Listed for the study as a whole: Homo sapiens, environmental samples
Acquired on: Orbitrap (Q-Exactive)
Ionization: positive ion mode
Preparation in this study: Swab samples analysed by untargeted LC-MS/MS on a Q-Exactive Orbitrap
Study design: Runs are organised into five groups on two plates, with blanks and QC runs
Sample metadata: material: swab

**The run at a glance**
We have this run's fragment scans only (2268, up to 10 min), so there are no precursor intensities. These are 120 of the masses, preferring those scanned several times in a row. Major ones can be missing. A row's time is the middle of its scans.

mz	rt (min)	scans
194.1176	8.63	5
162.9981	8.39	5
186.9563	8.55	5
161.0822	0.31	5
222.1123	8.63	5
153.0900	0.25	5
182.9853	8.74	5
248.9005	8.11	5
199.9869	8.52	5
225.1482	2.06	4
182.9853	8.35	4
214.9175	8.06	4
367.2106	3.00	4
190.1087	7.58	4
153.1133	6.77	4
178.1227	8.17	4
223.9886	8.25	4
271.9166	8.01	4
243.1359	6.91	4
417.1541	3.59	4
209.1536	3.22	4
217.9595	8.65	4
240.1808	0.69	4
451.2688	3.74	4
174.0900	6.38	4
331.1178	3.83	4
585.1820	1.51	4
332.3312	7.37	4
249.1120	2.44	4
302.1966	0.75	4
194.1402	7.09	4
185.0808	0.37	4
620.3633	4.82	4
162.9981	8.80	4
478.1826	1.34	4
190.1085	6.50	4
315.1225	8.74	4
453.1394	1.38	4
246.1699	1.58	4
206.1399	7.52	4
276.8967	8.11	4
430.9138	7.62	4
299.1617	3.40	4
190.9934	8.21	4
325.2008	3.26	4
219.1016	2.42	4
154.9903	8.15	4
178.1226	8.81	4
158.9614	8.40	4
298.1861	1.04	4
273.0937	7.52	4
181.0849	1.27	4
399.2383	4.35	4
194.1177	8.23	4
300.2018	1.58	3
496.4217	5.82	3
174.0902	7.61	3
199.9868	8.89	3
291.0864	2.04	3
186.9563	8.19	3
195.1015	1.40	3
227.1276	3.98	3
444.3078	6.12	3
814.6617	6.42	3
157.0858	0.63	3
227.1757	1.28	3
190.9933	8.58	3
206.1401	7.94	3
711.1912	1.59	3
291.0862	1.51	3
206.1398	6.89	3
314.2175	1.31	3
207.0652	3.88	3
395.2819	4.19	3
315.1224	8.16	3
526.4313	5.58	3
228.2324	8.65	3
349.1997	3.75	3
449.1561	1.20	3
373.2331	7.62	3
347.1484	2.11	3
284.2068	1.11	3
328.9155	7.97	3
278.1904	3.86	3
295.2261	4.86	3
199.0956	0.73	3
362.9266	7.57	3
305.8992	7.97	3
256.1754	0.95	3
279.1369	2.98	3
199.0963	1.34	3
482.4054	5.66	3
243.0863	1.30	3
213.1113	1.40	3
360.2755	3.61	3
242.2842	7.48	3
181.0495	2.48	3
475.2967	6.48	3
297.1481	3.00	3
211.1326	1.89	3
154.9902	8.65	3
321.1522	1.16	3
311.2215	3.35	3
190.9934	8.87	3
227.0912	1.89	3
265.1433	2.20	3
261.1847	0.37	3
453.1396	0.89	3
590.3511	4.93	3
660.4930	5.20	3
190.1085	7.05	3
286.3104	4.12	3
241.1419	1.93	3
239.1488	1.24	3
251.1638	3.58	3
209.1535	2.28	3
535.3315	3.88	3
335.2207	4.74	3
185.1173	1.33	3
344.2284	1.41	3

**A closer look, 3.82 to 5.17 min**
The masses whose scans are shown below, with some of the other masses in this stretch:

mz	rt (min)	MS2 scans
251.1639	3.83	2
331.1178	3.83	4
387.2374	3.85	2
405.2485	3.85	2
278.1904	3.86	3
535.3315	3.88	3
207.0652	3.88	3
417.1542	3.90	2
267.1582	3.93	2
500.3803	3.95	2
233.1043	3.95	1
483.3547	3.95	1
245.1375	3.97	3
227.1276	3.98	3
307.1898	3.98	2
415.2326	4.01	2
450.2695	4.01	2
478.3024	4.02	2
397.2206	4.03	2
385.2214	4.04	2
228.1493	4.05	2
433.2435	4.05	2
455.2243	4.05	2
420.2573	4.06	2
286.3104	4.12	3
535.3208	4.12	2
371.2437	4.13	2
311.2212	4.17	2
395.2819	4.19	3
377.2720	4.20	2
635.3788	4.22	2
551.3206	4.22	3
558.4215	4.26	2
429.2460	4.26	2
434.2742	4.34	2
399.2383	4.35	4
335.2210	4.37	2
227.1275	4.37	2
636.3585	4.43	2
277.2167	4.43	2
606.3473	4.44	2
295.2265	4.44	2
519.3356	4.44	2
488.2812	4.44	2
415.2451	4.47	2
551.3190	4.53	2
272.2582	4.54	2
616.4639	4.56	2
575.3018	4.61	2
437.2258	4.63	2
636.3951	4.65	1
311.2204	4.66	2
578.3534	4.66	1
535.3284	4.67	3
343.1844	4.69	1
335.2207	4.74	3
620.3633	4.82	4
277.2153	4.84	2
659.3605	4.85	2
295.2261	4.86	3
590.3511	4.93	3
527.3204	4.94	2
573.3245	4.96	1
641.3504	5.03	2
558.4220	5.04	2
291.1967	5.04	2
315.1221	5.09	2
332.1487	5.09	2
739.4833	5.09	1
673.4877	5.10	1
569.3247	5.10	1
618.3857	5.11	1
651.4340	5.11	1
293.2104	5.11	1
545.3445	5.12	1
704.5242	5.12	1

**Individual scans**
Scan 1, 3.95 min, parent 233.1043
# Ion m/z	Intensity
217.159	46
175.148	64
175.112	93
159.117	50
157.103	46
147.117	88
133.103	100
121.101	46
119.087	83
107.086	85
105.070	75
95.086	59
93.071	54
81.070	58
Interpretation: Fragments with one fitting formula: 159.117 C12H15+, 121.101 C9H13+, 107.086 C8H11+, 105.070 C8H9+, 95.086 C7H11+, 81.070 C6H9+.

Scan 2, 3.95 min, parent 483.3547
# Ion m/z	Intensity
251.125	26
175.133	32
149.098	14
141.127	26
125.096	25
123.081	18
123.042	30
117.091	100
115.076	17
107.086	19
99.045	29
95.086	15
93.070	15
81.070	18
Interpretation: [M+H]+ of C24H50O9; probably PPG (8), CC(O)COC(C)COC(C)COC(C)COC(C)COC(C)COC(C)COC(C)CO or a near isomer. A better scan would help confirm this.
Peak assignments: 175.133 C9H19O3+; 141.127 C9H17O+; 125.096 C8H13O+; 123.081 C8H11O+; 117.091 C6H13O2+; 115.076 C6H11O2+; 107.086 C8H11+; 99.045 C5H7O2+; 95.086 C7H11+; 93.070 C7H9+; 81.070 C6H9+
Ranked candidates for C24H50O9 [M+H]+: PPG (8), CC(O)COC(C)COC(C)COC(C)COC(C)COC(C)COC(C)COC(C)CO (44%); not listed (56%)

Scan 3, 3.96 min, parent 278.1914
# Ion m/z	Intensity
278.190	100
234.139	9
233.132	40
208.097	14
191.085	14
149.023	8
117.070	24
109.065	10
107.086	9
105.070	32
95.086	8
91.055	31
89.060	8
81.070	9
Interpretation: Best ion formula, uncertain: C20H24N+. A better scan would help confirm this.
Peak assignments: 278.190 precursor; 233.132 C18H17+ (loss of C2H7N); 191.085 C15H11+ (loss of C5H13N); 117.070 C9H9+; 107.086 C8H11+; 105.070 C8H9+; 95.086 C7H11+; 91.055 C7H7+; 81.070 C6H9+

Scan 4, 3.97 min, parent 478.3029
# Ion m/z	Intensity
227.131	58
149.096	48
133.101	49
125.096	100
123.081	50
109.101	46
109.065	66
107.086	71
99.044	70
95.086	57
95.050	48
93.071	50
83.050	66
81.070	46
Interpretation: Best ion formula, uncertain: C23H44NO9+.
Peak assignments: 227.131 C15H17NO+•; 149.096 C10H13O+; 133.101 C10H13+; 125.096 C8H13O+; 123.081 C8H11O+; 109.101 C8H13+; 109.065 C7H9O+; 107.086 C8H11+; 99.044 C5H7O2+; 95.086 C7H11+; 95.050 C6H7O+; 83.050 C5H7O+; 81.070 C6H9+

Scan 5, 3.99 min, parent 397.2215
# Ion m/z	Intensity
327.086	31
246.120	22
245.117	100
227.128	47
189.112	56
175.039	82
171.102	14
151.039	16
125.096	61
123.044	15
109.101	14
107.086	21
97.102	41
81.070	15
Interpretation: Best ion formula, uncertain: C21H33O7+. Another ion of the same compound would help confirm this.
Peak assignments: 227.128 C12H19O4+; 189.112 C9H17O4+; 175.039 C10H7O3+; 171.102 C9H15O3+; 151.039 C8H7O3+; 125.096 C8H13O+; 123.044 C7H7O2+; 109.101 C8H13+; 107.086 C8H11+; 97.102 C7H13+; 81.070 C6H9+

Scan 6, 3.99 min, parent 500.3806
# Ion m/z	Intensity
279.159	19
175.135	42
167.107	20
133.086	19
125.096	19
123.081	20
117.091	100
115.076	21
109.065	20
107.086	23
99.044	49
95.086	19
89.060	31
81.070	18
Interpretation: Comes out with scan 2, and together they fit one molecule, C24H50O9, as [M+H]+ there and [M+NH4]+ here. That would make the ion C24H54NO9+.
Peak assignments: 175.135 C12H17N+•; 167.107 C10H15O2+; 133.086 C6H13O3+; 125.096 C8H13O+; 123.081 C8H11O+; 117.091 C6H13O2+; 115.076 C6H11O2+; 109.065 C7H9O+; 107.086 C8H11+; 99.044 C5H7O2+; 95.086 C7H11+; 89.060 C4H9O2+; 81.070 C6H9+

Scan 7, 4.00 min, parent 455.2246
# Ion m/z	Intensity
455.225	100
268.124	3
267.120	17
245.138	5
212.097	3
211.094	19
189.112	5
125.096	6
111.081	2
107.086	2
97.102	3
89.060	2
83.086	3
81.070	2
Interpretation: Best ion formula, uncertain: C21H36NaO9+.
Peak assignments: 455.225 precursor; 267.120 C12H20NaO5+; 245.138 C12H21O5+; 211.094 C9H16NaO4+; 189.112 C9H17O4+; 125.096 C8H13O+; 111.081 C7H11O+; 107.086 C8H11+; 97.102 C7H13+; 89.060 C4H9O2+; 83.086 C6H11+; 81.070 C6H9+

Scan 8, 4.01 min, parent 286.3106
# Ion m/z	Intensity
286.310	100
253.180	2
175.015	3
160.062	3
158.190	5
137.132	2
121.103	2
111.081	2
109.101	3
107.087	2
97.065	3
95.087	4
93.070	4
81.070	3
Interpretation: Composition C18H40NO+; not identified further. A better scan would help confirm this.

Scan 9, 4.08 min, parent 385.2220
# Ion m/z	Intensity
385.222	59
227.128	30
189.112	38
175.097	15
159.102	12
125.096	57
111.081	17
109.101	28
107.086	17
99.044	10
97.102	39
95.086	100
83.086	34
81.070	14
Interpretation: Best ion formula, uncertain: C20H33O7+. Another ion of the same compound would help confirm this.
Peak assignments: 385.222 precursor; 227.128 C12H19O4+; 189.112 C9H17O4+; 175.097 C8H15O4+; 159.102 C8H15O3+; 125.096 C8H13O+; 111.081 C7H11O+; 109.101 C8H13+; 107.086 C8H11+; 99.044 C5H7O2+; 97.102 C7H13+; 95.086 C7H11+; 83.086 C6H11+; 81.070 C6H9+

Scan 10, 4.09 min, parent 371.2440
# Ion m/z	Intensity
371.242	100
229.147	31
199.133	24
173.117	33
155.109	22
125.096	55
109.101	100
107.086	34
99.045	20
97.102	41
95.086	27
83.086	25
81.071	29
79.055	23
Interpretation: Best ion formula, uncertain: C20H35O6+. A better scan would help confirm this.
Peak assignments: 371.242 precursor; 199.133 C11H19O3+; 173.117 C9H17O3+; 125.096 C8H13O+; 109.101 C8H13+; 107.086 C8H11+; 99.045 C5H7O2+; 97.102 C7H13+; 95.086 C7H11+; 83.086 C6H11+; 81.071 C6H9+; 79.055 C6H7+

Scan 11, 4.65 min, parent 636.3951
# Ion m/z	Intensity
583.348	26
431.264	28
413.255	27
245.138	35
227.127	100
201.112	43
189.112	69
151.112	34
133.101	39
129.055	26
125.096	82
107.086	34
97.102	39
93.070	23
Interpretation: Best ion formula, uncertain: C31H58NO12+.
Peak assignments: 583.348 C31H51O10+ (loss of 2 H2O + NH3); 431.264 C22H39O8+; 413.255 C22H37O7+; 245.138 C12H21O5+; 227.127 C12H19O4+; 201.112 C10H17O4+; 189.112 C9H17O4+; 151.112 C10H15O+; 133.101 C10H13+; 129.055 C6H9O3+; 125.096 C8H13O+; 107.086 C8H11+; 97.102 C7H13+; 93.070 C7H9+

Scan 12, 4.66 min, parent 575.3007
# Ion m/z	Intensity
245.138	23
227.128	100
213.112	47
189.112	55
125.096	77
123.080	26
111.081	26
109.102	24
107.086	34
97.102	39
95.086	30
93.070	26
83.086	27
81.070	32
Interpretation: Formula candidates: C35H43O7+ 0.63. If C35H43O7+: assigned ions: 245.138 C12H21O5+, 227.128 C12H19O4+, 213.112 C11H17O4+, 189.112 C9H17O4+, 125.096 C8H13O+, 123.080 C8H11O+, 111.081 C7H11O+, 109.102 C8H13+, 107.086 C8H11+, 97.102 C7H13+, 95.086 C7H11+, 93.070 C7H9+, 83.086 C6H11+, 81.070 C6H9+.

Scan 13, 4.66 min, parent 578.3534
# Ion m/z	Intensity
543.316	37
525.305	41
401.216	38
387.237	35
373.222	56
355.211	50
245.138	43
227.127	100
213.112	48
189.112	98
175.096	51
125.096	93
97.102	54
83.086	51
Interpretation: Best ion formula, uncertain: C28H52NO11+.
Peak assignments: 543.316 C28H47O10+ (loss of H2O + NH3); 525.305 C28H45O9+ (loss of 2 H2O + NH3); 401.216 C20H33O8+; 387.237 C20H35O7+; 373.222 C19H33O7+; 355.211 C19H31O6+; 245.138 C12H21O5+; 227.127 C12H19O4+; 213.112 C11H17O4+; 189.112 C9H17O4+; 175.096 C8H15O4+; 125.096 C8H13O+; 97.102 C7H13+; 83.086 C6H11+

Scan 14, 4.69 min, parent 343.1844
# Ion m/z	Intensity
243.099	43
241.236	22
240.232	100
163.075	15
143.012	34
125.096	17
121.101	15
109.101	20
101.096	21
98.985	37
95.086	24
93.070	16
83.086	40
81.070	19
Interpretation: Fragments with one fitting formula: 125.096 C8H13O+, 121.101 C9H13+, 109.101 C8H13+, 101.096 C6H13O+, 95.086 C7H11+, 93.070 C7H9+, 83.086 C6H11+, 81.070 C6H9+.

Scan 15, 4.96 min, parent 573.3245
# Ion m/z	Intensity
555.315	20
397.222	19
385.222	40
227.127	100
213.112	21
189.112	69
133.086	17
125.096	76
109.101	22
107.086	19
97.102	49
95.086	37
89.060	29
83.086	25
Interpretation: Formula candidates: C29H49O11+ 0.55; C27H50NaO11+ 0.09. If C29H49O11+: fragment formulas: 555.315 C29H47O10+, 397.222 C21H33O7+, 385.222 C20H33O7+, 227.127 C12H19O4+, 213.112 C11H17O4+, 189.112 C9H17O4+, 133.086 C6H13O3+, 125.096 C8H13O+, 109.101 C8H13+, 107.086 C8H11+, 97.102 C7H13+, 95.086 C7H11+, 89.060 C4H9O2+, 83.086 C6H11+. Mass differences fit H2O to 555.315.

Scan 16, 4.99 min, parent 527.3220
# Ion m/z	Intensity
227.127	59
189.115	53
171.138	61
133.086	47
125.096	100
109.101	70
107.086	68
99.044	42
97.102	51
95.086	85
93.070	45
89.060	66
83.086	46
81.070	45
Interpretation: Best ion formula, uncertain: C28H47O9+. Another ion of the same compound would help confirm this.
Peak assignments: 227.127 C12H19O4+; 171.138 C10H19O2+; 133.086 C6H13O3+; 125.096 C8H13O+; 109.101 C8H13+; 107.086 C8H11+; 99.044 C5H7O2+; 97.102 C7H13+; 95.086 C7H11+; 93.070 C7H9+; 89.060 C4H9O2+; 83.086 C6H11+; 81.070 C6H9+

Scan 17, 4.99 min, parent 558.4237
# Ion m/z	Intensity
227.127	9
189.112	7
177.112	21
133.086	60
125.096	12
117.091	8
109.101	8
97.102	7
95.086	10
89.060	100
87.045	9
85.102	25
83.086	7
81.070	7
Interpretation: Tentatively CCCCCCCCCOCCOCCOCCOCCOCCOCCOCCOCCOCCO (C27H56O10, [M+NH4]+). Class: Organooxygen compounds.
Peak assignments: 227.127 C12H19O4+; 189.112 C9H17O4+; 177.112 C8H17O4+; 133.086 C6H13O3+; 125.096 C8H13O+; 117.091 C6H13O2+; 109.101 C8H13+; 97.102 C7H13+; 95.086 C7H11+; 89.060 C4H9O2+; 87.045 C4H7O2+; 85.102 C6H13+; 83.086 C6H11+; 81.070 C6H9+
Ranked candidates for C27H56O10 [M+NH4]+: CCCCCCCCCOCCOCCOCCOCCOCCOCCOCCOCCOCCO (65%); not listed (35%)

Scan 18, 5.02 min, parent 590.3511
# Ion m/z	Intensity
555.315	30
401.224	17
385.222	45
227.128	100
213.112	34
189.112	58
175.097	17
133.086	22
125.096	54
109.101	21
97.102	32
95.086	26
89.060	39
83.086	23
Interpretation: Mass differences fit H2O + NH3 to 555.315. Fragments with one fitting formula: 133.086 C6H13O3+, 125.096 C8H13O+, 109.101 C8H13+, 97.102 C7H13+, 95.086 C7H11+, 89.060 C4H9O2+, 83.086 C6H11+. Possible markers: 133.086 (polyethylene glycol unit), 89.060 (polyethylene glycol unit).

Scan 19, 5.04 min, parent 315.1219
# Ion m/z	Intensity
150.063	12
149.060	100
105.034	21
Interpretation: [M+H]+ of C18H18O5; probably Diethylene glycol dibenzoate, O=C(OCCOCCOC(=O)c1ccccc1)c1ccccc1 or a near isomer.
Peak assignments: 149.060 C9H9O2+; 105.034 C7H5O+
Ranked candidates for C18H18O5 [M+H]+: Diethylene glycol dibenzoate, O=C(OCCOCCOC(=O)c1ccccc1)c1ccccc1 (42%); not listed (58%)

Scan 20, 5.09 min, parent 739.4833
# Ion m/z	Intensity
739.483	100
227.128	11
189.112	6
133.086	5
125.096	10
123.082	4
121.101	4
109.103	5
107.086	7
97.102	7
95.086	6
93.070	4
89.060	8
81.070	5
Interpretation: Best ion formula, uncertain: C35H72NaO14+. Another ion of the same compound would help confirm this.
Peak assignments: 739.483 precursor; 227.128 C12H19O4+; 189.112 C9H17O4+; 133.086 C6H13O3+; 125.096 C8H13O+; 121.101 C9H13+; 107.086 C8H11+; 97.102 C7H13+; 95.086 C7H11+; 93.070 C7H9+; 89.060 C4H9O2+; 81.070 C6H9+

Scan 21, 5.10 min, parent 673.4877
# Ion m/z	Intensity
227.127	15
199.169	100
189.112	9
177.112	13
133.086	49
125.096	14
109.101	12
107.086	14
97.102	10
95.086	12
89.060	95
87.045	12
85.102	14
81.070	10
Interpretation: Formula candidates: C37H69O10+ 0.76. Top candidate: [M+H]+ of C37H68O10. If C37H69O10+: fragment formulas: 227.127 C12H19O4+, 199.169 C12H23O2+, 189.112 C9H17O4+, 125.096 C8H13O+, 109.101 C8H13+, 107.086 C8H11+, 97.102 C7H13+, 95.086 C7H11+, 87.045 C4H7O2+, 85.102 C6H13+, 81.070 C6H9+.

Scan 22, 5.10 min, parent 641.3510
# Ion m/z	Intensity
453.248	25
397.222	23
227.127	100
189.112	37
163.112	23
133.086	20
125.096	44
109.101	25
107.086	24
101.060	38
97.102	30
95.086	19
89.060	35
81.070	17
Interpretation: C33H53O12+; most likely C33H52O12 as [M+H]+. No structure assigned. A better scan would help confirm this.
Peak assignments: 453.248 C24H37O8+; 397.222 C21H33O7+; 227.127 C12H19O4+; 189.112 C9H17O4+; 163.112 C11H15O+; 133.086 C6H13O3+; 125.096 C8H13O+; 109.101 C8H13+; 107.086 C8H11+; 101.060 C5H9O2+; 97.102 C7H13+; 95.086 C7H11+; 89.060 C4H9O2+; 81.070 C6H9+

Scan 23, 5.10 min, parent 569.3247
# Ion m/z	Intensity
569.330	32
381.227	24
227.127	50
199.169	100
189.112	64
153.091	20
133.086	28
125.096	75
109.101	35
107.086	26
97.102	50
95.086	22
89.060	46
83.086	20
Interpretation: Fragments with one fitting formula: 133.086 C6H13O3+, 125.096 C8H13O+, 109.101 C8H13+, 107.086 C8H11+, 97.102 C7H13+, 95.086 C7H11+, 89.060 C4H9O2+, 83.086 C6H11+. Possible markers: 133.086 (polyethylene glycol unit), 89.060 (polyethylene glycol unit).

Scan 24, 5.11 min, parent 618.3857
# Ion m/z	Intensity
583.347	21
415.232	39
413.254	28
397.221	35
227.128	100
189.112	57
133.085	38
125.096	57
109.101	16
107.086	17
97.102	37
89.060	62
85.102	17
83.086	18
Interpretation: Best ion formula, uncertain: C31H56NO11+.
Peak assignments: 583.347 C31H51O10+ (loss of H2O + NH3); 415.232 C21H35O8+; 413.254 C22H37O7+; 397.221 C21H33O7+; 227.128 C12H19O4+; 189.112 C9H17O4+; 133.085 C6H13O3+; 125.096 C8H13O+; 109.101 C8H13+; 107.086 C8H11+; 97.102 C7H13+; 89.060 C4H9O2+; 85.102 C6H13+; 83.086 C6H11+

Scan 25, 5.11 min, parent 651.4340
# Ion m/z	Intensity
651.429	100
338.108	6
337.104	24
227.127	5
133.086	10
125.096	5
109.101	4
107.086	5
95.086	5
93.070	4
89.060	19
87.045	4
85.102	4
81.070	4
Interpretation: Fragments with one fitting formula: 133.086 C6H13O3+, 125.096 C8H13O+, 109.101 C8H13+, 107.086 C8H11+, 95.086 C7H11+, 93.070 C7H9+, 89.060 C4H9O2+, 87.045 C4H7O2+, 85.102 C6H13+, 81.070 C6H9+. Possible markers: 133.086 (polyethylene glycol unit), 89.060 (polyethylene glycol unit).

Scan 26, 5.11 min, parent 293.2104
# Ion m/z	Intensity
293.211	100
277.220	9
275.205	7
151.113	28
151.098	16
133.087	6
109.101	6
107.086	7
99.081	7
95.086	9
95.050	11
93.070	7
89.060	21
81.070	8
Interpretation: Best ion formula, uncertain: C18H29O3+.
Peak assignments: 293.211 precursor; 109.101 C8H13+; 107.086 C8H11+; 99.081 C6H11O+; 95.086 C7H11+; 95.050 C6H7O+; 93.070 C7H9+; 81.070 C6H9+

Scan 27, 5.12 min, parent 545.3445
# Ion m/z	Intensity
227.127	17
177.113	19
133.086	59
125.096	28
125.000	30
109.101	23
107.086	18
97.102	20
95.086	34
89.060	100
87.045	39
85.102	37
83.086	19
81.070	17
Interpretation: C30H50NaO7+; most likely C30H50O7 as [M+Na]+. No structure assigned. A better scan would help confirm this.
Peak assignments: 227.127 C12H19O4+; 125.096 C8H13O+; 109.101 C8H13+; 107.086 C8H11+; 97.102 C7H13+; 95.086 C7H11+; 87.045 C4H7O2+; 85.102 C6H13+; 83.086 C6H11+; 81.070 C6H9+

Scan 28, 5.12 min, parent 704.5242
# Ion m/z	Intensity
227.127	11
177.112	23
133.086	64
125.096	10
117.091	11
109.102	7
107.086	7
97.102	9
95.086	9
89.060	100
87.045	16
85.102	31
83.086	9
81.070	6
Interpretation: Formula candidates: C38H75NO8P+ 0.17. Fragments with one fitting formula: 133.086 C6H13O3+, 125.096 C8H13O+, 117.091 C6H13O2+, 109.102 C8H13+, 107.086 C8H11+, 97.102 C7H13+, 95.086 C7H11+, 89.060 C4H9O2+, 87.045 C4H7O2+, 85.102 C6H13+, 83.086 C6H11+, 81.070 C6H9+. Possible markers: 133.086 (polyethylene glycol unit), 89.060 (polyethylene glycol unit).

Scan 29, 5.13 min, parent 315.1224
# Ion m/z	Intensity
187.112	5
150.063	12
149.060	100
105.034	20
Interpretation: [M+H]+ of C18H18O5; probably Diethylene glycol dibenzoate, O=C(OCCOCCOC(=O)c1ccccc1)c1ccccc1 or a near isomer.
Peak assignments: 187.112 C13H15O+; 149.060 C9H9O2+; 105.034 C7H5O+
Ranked candidates for C18H18O5 [M+H]+: Diethylene glycol dibenzoate, O=C(OCCOCCOC(=O)c1ccccc1)c1ccccc1 (42%); not listed (58%)

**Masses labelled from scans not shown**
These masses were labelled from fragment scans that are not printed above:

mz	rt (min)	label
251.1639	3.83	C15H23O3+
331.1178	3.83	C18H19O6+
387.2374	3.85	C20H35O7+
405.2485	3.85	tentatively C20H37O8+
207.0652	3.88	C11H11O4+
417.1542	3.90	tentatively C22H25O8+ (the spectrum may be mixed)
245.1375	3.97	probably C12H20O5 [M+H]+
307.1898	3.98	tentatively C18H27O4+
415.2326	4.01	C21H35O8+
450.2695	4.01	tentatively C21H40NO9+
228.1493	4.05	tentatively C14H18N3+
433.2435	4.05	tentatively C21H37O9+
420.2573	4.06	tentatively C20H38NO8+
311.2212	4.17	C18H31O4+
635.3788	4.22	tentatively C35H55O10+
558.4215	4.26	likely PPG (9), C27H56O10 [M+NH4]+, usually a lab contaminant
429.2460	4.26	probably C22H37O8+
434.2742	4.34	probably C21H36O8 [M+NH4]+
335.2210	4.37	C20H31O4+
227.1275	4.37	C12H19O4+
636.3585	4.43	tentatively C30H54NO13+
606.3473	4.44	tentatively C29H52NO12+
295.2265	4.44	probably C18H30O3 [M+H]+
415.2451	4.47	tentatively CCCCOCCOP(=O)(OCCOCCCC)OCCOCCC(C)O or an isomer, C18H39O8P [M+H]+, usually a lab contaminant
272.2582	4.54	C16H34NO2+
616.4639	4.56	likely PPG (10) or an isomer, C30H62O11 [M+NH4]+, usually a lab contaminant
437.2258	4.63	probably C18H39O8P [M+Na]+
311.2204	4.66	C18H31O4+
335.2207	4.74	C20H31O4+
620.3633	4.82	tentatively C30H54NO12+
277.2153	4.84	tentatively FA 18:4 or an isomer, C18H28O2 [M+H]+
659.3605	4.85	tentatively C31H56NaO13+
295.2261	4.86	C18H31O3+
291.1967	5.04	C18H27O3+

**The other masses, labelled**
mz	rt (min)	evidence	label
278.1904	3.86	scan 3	tentatively C20H24N+
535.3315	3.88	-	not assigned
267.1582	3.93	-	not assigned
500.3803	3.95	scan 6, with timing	probably [M+NH4]+ of the molecule that gives 483.3547 (likely PPG (8) or an isomer), usually a lab contaminant
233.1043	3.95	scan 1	not assigned
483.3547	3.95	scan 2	likely PPG (8) or an isomer, C24H50O9 [M+H]+, usually a lab contaminant
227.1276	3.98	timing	probably [M+H-H2O]+ of the molecule that gives 245.1375 (C12H20O5)
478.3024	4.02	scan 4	tentatively C23H44NO9+
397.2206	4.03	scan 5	tentatively C21H33O7+
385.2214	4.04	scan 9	tentatively C20H33O7+
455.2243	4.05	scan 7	tentatively C21H36NaO9+
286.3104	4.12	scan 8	probably C18H40NO+
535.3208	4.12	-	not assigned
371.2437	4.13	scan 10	tentatively C20H35O6+
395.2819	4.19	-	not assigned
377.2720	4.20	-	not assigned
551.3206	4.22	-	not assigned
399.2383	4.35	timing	probably [M+H-H2O]+ of the molecule that gives 434.2742 (C21H36O8)
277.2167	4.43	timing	probably [M+H-H2O]+ of the molecule that gives 295.2265 (C18H30O3)
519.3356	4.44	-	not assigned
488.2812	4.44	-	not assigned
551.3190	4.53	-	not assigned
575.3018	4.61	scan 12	not assigned
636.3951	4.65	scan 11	tentatively C31H58NO12+
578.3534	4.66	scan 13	tentatively C28H52NO11+
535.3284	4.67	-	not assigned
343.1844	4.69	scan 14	not assigned
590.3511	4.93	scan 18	not assigned
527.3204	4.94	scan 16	tentatively C28H47O9+
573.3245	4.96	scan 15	not assigned
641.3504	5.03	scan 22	probably C33H52O12 [M+H]+
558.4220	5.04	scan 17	tentatively CCCCCCCCCOCCOCCOCCOCCOCCOCCOCCOCCOCCO, C27H56O10 [M+NH4]+, usually a lab contaminant
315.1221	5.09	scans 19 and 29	likely Diethylene glycol dibenzoate or an isomer, C18H18O5 [M+H]+, usually a lab contaminant
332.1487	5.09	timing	probably [M+NH4]+ of the molecule that gives 315.1221 (likely Diethylene glycol dibenzoate or an isomer), usually a lab contaminant
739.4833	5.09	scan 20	tentatively C35H72NaO14+
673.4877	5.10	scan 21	not assigned
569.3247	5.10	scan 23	not assigned
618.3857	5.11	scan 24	tentatively C31H56NO11+
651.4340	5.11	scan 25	not assigned
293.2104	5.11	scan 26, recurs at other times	tentatively C18H29O3+ (perhaps background, or a peak's tail)
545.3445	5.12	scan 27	probably C30H50O7 [M+Na]+
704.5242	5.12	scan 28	not assigned

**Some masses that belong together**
- At 3.95 min, 2 masses probably come from one molecule, likely PPG (8) or an isomer (C24H50O9), usually a lab contaminant: 483.3547 [M+H]+ and 500.3803 [M+NH4]+.
- At 3.97 min, 2 masses probably come from one molecule, C12H20O5: 245.1375 [M+H]+ and 227.1276 [M+H-H2O]+.
- At 4.34 min, 2 masses probably come from one molecule, C21H36O8: 434.2742 [M+NH4]+ and 399.2383 [M+H-H2O]+.
- At 4.44 min, 2 masses probably come from one molecule, C18H30O3: 295.2265 [M+H]+ and 277.2167 [M+H-H2O]+.
- At 5.09 min, 2 masses probably come from one molecule, likely Diethylene glycol dibenzoate or an isomer (C18H18O5), usually a lab contaminant: 315.1221 [M+H]+ and 332.1487 [M+NH4]+.